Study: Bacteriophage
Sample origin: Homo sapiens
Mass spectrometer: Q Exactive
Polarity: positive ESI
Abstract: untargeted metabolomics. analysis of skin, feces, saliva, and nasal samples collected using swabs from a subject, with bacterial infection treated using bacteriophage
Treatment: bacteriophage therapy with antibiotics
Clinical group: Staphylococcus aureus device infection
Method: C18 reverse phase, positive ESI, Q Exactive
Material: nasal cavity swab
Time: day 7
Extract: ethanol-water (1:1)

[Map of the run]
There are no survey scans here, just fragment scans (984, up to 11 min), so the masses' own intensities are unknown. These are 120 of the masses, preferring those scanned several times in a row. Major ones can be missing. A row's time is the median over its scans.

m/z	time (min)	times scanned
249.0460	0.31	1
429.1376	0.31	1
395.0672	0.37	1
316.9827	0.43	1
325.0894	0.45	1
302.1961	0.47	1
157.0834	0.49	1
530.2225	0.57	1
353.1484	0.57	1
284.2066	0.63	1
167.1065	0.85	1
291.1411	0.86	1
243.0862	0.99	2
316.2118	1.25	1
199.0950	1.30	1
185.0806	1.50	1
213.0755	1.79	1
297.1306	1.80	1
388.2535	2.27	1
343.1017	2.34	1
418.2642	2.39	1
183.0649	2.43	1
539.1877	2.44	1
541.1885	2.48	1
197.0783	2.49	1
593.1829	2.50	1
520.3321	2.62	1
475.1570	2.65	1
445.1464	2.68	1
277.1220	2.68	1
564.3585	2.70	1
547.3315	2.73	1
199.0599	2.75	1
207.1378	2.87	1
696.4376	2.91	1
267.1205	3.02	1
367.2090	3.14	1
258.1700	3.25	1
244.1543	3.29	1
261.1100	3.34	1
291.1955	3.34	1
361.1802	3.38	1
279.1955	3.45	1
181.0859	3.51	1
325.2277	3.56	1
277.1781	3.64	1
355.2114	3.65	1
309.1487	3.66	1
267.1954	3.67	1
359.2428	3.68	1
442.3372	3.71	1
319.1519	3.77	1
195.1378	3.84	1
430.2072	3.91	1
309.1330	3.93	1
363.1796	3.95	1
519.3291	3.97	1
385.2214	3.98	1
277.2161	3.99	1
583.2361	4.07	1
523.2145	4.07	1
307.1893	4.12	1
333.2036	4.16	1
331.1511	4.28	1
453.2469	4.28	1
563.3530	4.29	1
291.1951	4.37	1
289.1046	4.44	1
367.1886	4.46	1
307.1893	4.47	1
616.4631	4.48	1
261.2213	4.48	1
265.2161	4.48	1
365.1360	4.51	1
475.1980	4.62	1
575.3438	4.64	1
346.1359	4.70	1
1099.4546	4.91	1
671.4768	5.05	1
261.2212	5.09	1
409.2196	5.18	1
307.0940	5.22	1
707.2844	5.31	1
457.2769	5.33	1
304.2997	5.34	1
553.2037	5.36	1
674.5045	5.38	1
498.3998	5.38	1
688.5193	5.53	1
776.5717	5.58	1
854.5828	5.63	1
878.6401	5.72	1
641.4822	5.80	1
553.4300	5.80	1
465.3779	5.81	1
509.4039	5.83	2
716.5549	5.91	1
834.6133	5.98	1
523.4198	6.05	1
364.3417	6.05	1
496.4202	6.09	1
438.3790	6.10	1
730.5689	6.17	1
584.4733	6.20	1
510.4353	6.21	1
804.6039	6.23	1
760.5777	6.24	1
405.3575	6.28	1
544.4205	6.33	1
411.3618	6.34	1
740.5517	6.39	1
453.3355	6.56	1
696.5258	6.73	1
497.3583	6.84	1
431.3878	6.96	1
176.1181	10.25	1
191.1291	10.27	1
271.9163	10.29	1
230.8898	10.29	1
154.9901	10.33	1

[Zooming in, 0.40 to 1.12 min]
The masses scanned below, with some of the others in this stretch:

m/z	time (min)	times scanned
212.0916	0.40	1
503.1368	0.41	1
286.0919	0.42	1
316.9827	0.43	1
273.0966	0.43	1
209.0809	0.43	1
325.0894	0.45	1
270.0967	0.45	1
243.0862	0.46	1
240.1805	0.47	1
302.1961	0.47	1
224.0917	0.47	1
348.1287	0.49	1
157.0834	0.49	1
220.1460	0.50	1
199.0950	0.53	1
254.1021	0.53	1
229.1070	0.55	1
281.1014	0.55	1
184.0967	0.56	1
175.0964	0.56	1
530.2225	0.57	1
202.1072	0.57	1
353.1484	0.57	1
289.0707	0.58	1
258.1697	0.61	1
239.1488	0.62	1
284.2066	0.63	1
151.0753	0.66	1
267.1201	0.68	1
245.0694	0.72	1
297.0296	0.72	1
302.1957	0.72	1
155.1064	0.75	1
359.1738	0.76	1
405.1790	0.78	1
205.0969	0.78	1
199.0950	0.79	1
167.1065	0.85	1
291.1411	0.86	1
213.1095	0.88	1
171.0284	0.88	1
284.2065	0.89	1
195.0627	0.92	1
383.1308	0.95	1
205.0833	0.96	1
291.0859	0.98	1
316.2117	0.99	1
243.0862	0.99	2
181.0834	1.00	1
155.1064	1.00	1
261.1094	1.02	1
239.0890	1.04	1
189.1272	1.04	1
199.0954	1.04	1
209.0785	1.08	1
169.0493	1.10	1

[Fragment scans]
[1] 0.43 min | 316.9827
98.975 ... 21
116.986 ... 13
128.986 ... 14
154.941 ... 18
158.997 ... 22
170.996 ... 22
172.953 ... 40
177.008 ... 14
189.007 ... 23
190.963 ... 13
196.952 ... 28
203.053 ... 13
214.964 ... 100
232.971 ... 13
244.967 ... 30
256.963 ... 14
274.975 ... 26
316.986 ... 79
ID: Likely inorganic or metal-containing ion.

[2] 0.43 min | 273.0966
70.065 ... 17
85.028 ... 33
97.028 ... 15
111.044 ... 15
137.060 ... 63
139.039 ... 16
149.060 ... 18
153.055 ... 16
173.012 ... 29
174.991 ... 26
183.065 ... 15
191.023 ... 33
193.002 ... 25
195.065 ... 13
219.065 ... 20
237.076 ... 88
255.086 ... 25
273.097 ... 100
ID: Probably not a sample metabolite as such: calcium adduct ion, CaC6H21N2O7+.

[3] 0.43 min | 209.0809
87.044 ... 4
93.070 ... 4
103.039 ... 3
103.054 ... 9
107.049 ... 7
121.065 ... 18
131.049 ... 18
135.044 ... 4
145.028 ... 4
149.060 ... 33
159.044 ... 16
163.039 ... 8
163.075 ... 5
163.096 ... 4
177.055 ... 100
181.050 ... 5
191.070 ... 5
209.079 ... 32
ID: Peaks explained: 177.055 C10H9O3+, 149.060 C9H9O2+, 131.049 C9H7O+. The ion is C11H13O4+.

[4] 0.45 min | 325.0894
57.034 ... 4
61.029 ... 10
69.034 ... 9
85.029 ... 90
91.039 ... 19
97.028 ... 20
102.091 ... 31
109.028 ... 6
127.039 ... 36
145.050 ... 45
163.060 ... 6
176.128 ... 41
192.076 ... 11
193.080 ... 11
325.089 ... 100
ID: Tentative composition C13H18NaO8+. This ion alone may not settle the call.

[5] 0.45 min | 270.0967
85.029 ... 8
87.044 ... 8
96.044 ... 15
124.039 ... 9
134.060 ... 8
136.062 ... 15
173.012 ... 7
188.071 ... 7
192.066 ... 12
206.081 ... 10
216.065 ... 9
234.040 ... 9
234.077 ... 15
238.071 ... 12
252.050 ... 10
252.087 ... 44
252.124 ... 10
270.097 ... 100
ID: The ion is C12H16NO6+.

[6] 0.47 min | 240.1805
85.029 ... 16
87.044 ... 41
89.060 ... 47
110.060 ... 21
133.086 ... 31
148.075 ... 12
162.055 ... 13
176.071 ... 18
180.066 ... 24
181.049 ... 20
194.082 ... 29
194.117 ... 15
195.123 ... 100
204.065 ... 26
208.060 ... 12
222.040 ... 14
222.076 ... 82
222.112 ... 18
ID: Fragment formulas: 195.123 C8H19O5+, 89.060 C4H9O2+, 87.044 C4H7O2+, 85.029 C4H5O2+. Tentative composition C10H26NO5+.

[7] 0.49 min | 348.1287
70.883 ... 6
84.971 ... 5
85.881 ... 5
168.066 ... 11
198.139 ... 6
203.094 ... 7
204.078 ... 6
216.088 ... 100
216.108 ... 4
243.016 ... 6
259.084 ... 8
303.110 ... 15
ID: [M+H]+ of C15H17N5O5, probably Kinetin Riboside, OCC1OC(n2cnc3c(NCc4ccco4)ncnc32)C(O)C1O.
Chance of each structure for C15H17N5O5 [M+H]+:
- Kinetin Riboside, OCC1OC(n2cnc3c(NCc4ccco4)ncnc32)C(O)C1O, p=80%
- none of these, p=20%

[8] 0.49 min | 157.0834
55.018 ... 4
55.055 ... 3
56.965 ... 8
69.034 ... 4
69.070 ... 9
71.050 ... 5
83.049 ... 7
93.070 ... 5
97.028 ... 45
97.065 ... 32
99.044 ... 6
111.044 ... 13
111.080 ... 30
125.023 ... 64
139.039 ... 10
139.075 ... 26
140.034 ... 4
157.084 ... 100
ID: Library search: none. No confident formula. Fragments with one fitting formula: 111.044 C6H7O2+, 99.044 C5H7O2+, 97.028 C5H5O2+, 83.049 C5H7O+.

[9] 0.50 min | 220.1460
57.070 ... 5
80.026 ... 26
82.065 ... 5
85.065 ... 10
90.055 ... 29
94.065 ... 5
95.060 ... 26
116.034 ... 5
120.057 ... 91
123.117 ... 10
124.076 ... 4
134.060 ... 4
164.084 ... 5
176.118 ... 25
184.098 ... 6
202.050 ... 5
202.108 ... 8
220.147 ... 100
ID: Tentative composition C11H23ClNO+. The call may need more than this one scan.
Chance of each structure for C11H22ClNO [M+H]+:
- CC1(C)CC(O)CC(C)(C)N1CCCl (in silico), p=13%
- none of these, p=87%

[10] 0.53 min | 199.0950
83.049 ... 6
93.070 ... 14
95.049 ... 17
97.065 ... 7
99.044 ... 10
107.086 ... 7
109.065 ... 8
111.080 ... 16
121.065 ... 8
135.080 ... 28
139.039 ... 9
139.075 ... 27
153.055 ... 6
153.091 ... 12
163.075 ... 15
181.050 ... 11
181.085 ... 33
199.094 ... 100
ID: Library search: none. No confident formula. Mass differences fit H2O to 181.085, 2 H2O to 163.075, C2H4O2 to 139.075, CH2O2 + H2O to 135.080. Fragments with one fitting formula: 135.080 C9H11O+, 111.080 C7H11O+, 99.044 C5H7O2+, 95.049 C6H7O+, 93.070 C7H9+.

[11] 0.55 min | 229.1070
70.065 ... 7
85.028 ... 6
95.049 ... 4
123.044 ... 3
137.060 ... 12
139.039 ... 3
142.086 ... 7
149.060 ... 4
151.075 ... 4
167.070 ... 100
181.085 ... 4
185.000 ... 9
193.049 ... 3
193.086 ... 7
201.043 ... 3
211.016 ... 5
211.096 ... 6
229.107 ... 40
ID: C11H17O5+; most likely C11H16O5 as [M+H]+. No structure assigned. This scan alone may not settle the call.

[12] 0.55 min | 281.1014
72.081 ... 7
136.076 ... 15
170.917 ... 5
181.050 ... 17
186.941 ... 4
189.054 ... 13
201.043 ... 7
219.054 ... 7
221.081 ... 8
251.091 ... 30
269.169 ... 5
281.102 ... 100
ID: Tentative composition C14H17O6+. This ion alone may not settle the call.

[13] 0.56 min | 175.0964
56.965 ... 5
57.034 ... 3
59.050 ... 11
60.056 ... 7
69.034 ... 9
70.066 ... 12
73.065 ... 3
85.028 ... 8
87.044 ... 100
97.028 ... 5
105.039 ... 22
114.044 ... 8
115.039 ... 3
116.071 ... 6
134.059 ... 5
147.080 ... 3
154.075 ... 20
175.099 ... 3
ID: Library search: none. No confident formula. Fragments with one fitting formula: 87.044 C4H7O2+, 85.028 C4H5O2+, 70.066 C4H8N+, 69.034 C4H5O+, 59.050 C3H7O+.

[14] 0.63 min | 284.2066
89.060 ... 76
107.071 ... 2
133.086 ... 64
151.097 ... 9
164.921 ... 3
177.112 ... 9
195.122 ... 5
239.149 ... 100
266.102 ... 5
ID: Tentatively 3,6,9,12,15-Pentaoxaheptadecan-1-ol, CCOCCOCCOCCOCCOCCO (C12H26O6, [M+NH4]+).
Chance of each structure for C12H26O6 [M+NH4]+:
- 3,6,9,12,15-Pentaoxaheptadecan-1-ol, CCOCCOCCOCCOCCOCCO, p=55%
- none of these, p=45%

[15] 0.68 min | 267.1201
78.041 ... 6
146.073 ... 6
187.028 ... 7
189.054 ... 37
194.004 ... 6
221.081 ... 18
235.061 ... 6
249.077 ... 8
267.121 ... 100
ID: Tentative composition C12H20NaO5+. This scan alone may not settle the call.

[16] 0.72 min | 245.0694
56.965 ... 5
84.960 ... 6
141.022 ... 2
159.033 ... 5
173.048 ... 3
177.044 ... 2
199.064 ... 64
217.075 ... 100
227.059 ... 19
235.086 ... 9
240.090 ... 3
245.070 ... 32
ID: Likely metal adduct ion.

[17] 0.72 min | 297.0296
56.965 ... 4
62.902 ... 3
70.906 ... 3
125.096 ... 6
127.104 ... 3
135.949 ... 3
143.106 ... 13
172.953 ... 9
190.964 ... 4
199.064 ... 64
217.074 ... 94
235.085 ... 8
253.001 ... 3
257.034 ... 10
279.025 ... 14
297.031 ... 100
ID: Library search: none. No confident formula.

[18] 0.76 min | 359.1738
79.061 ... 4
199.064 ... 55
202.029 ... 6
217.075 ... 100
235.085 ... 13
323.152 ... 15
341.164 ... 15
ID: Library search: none. No confident formula. Mass differences fit H2O to 341.164, 2 H2O to 323.152.

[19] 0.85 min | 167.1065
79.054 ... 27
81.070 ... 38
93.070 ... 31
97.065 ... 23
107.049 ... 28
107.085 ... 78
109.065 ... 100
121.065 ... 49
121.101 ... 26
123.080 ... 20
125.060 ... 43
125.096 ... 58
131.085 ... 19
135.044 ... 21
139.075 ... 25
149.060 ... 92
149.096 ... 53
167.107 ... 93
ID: Fragments: 109.065 C7H9O+, 107.085 C8H11+. C10H15O2+; most likely C10H14O2 as [M+H]+. No structure assigned.

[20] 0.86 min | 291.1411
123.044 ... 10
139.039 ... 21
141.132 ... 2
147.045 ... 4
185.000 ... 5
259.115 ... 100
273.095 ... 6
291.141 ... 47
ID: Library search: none. Candidate ion formulas, none certain: C11H24NaO7+ 0.36; C17H23O2S+ 0.08. Mass differences fit CH4O to 259.115. Fragments with one fitting formula: 123.044 C7H7O2+.

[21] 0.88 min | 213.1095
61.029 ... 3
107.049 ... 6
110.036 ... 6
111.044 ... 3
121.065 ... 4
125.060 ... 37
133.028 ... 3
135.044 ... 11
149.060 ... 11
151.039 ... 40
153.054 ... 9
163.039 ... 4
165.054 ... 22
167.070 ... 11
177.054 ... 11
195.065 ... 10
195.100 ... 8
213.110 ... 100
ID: Tentative composition C9H18NaO4+. The call may need more than this one scan.

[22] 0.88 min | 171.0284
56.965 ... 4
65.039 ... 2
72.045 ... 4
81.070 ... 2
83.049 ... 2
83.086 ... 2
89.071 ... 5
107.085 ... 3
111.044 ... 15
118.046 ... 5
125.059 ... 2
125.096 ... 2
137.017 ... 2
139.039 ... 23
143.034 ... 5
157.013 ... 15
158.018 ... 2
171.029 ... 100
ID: Tentative composition C7H7O5+. The call may need more than this one scan.

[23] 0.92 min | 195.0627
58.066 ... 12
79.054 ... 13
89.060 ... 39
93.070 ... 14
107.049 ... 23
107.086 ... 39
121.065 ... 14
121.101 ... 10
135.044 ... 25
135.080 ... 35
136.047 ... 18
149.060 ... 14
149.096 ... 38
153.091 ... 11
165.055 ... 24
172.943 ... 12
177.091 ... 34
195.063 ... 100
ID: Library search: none. No confident formula. Fragments with one fitting formula: 93.070 C7H9+, 89.060 C4H9O2+, 79.054 C6H7+, 58.066 C3H8N+. Possible markers: 89.060 (polyethylene glycol unit).

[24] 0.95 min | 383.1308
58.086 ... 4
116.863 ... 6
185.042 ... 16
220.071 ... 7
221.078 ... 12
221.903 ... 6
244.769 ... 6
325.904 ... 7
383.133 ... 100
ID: C16H24NaO9+; most likely C16H24O9 as [M+Na]+. No structure assigned.

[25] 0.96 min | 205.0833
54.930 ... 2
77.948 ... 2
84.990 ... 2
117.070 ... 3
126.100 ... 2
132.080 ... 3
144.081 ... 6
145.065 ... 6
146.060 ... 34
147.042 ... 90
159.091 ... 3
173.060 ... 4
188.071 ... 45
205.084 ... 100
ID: Tentative composition C10H14NaO3+. This scan alone may not settle the call.

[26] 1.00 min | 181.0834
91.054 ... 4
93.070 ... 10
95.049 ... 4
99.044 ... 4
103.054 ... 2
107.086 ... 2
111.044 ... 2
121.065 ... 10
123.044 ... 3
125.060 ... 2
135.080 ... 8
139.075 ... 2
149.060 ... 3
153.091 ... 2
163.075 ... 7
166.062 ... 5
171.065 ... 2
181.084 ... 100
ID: Tentative composition C8H14NaO3+. The call may need more than this one scan.

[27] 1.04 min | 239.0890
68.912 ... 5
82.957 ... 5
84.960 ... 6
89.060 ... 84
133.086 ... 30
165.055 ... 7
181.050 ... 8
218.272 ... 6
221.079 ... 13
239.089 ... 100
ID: C10H16NaO5+; most likely C10H16O5 as [M+Na]+. No structure assigned. This scan alone may not settle the call.

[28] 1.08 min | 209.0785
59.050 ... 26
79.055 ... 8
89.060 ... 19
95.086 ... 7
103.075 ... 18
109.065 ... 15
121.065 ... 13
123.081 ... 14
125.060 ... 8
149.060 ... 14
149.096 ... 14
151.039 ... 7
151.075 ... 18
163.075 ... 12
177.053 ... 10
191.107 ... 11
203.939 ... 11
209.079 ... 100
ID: Tentative composition C9H14NaO4+. This scan alone may not settle the call.

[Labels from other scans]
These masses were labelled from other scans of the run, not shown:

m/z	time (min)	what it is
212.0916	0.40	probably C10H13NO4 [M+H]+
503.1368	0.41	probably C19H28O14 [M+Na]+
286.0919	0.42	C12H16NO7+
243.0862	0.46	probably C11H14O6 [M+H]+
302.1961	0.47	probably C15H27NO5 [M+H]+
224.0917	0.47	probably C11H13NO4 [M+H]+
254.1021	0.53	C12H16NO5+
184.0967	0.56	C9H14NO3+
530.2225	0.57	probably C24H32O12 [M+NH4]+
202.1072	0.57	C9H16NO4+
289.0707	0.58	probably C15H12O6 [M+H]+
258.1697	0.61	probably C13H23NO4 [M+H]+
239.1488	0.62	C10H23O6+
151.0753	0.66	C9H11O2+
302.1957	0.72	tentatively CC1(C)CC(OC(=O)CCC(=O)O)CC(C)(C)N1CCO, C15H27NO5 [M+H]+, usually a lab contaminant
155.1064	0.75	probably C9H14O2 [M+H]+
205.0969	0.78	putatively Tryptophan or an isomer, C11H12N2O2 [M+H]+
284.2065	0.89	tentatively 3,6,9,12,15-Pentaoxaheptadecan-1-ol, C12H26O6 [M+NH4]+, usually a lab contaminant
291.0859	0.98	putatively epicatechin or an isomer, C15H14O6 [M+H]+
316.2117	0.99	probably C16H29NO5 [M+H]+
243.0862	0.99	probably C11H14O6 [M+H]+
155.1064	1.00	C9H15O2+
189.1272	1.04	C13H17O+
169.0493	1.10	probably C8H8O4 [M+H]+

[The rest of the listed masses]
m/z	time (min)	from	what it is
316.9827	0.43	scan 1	probably an inorganic or metal-containing ion
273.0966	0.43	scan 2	probably a calcium adduct ion
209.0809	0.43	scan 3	C11H13O4+
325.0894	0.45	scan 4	tentatively C13H18NaO8+
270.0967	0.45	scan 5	C12H16NO6+
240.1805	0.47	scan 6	tentatively C10H26NO5+
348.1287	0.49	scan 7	likely Kinetin Riboside, C15H17N5O5 [M+H]+
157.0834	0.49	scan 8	unlabelled
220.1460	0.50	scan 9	tentatively C11H23ClNO+
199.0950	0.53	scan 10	unlabelled
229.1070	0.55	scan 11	probably C11H16O5 [M+H]+
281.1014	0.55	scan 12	tentatively C14H17O6+
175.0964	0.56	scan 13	unlabelled
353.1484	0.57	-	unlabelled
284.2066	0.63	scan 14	tentatively 3,6,9,12,15-Pentaoxaheptadecan-1-ol, C12H26O6 [M+NH4]+, usually a lab contaminant
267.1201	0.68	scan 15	tentatively C12H20NaO5+
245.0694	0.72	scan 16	probably a metal adduct ion
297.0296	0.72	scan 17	unlabelled
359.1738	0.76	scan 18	unlabelled
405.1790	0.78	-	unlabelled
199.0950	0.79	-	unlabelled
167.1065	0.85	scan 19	probably C10H14O2 [M+H]+
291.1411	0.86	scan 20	unlabelled
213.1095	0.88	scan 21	tentatively C9H18NaO4+
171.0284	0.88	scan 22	tentatively C7H7O5+
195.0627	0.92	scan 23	unlabelled
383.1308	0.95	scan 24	probably C16H24O9 [M+Na]+
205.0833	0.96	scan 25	tentatively C10H14NaO3+
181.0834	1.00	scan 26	tentatively C8H14NaO3+
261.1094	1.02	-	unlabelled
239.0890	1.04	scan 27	probably C10H16O5 [M+Na]+
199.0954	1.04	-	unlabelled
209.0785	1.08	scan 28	tentatively C9H14NaO4+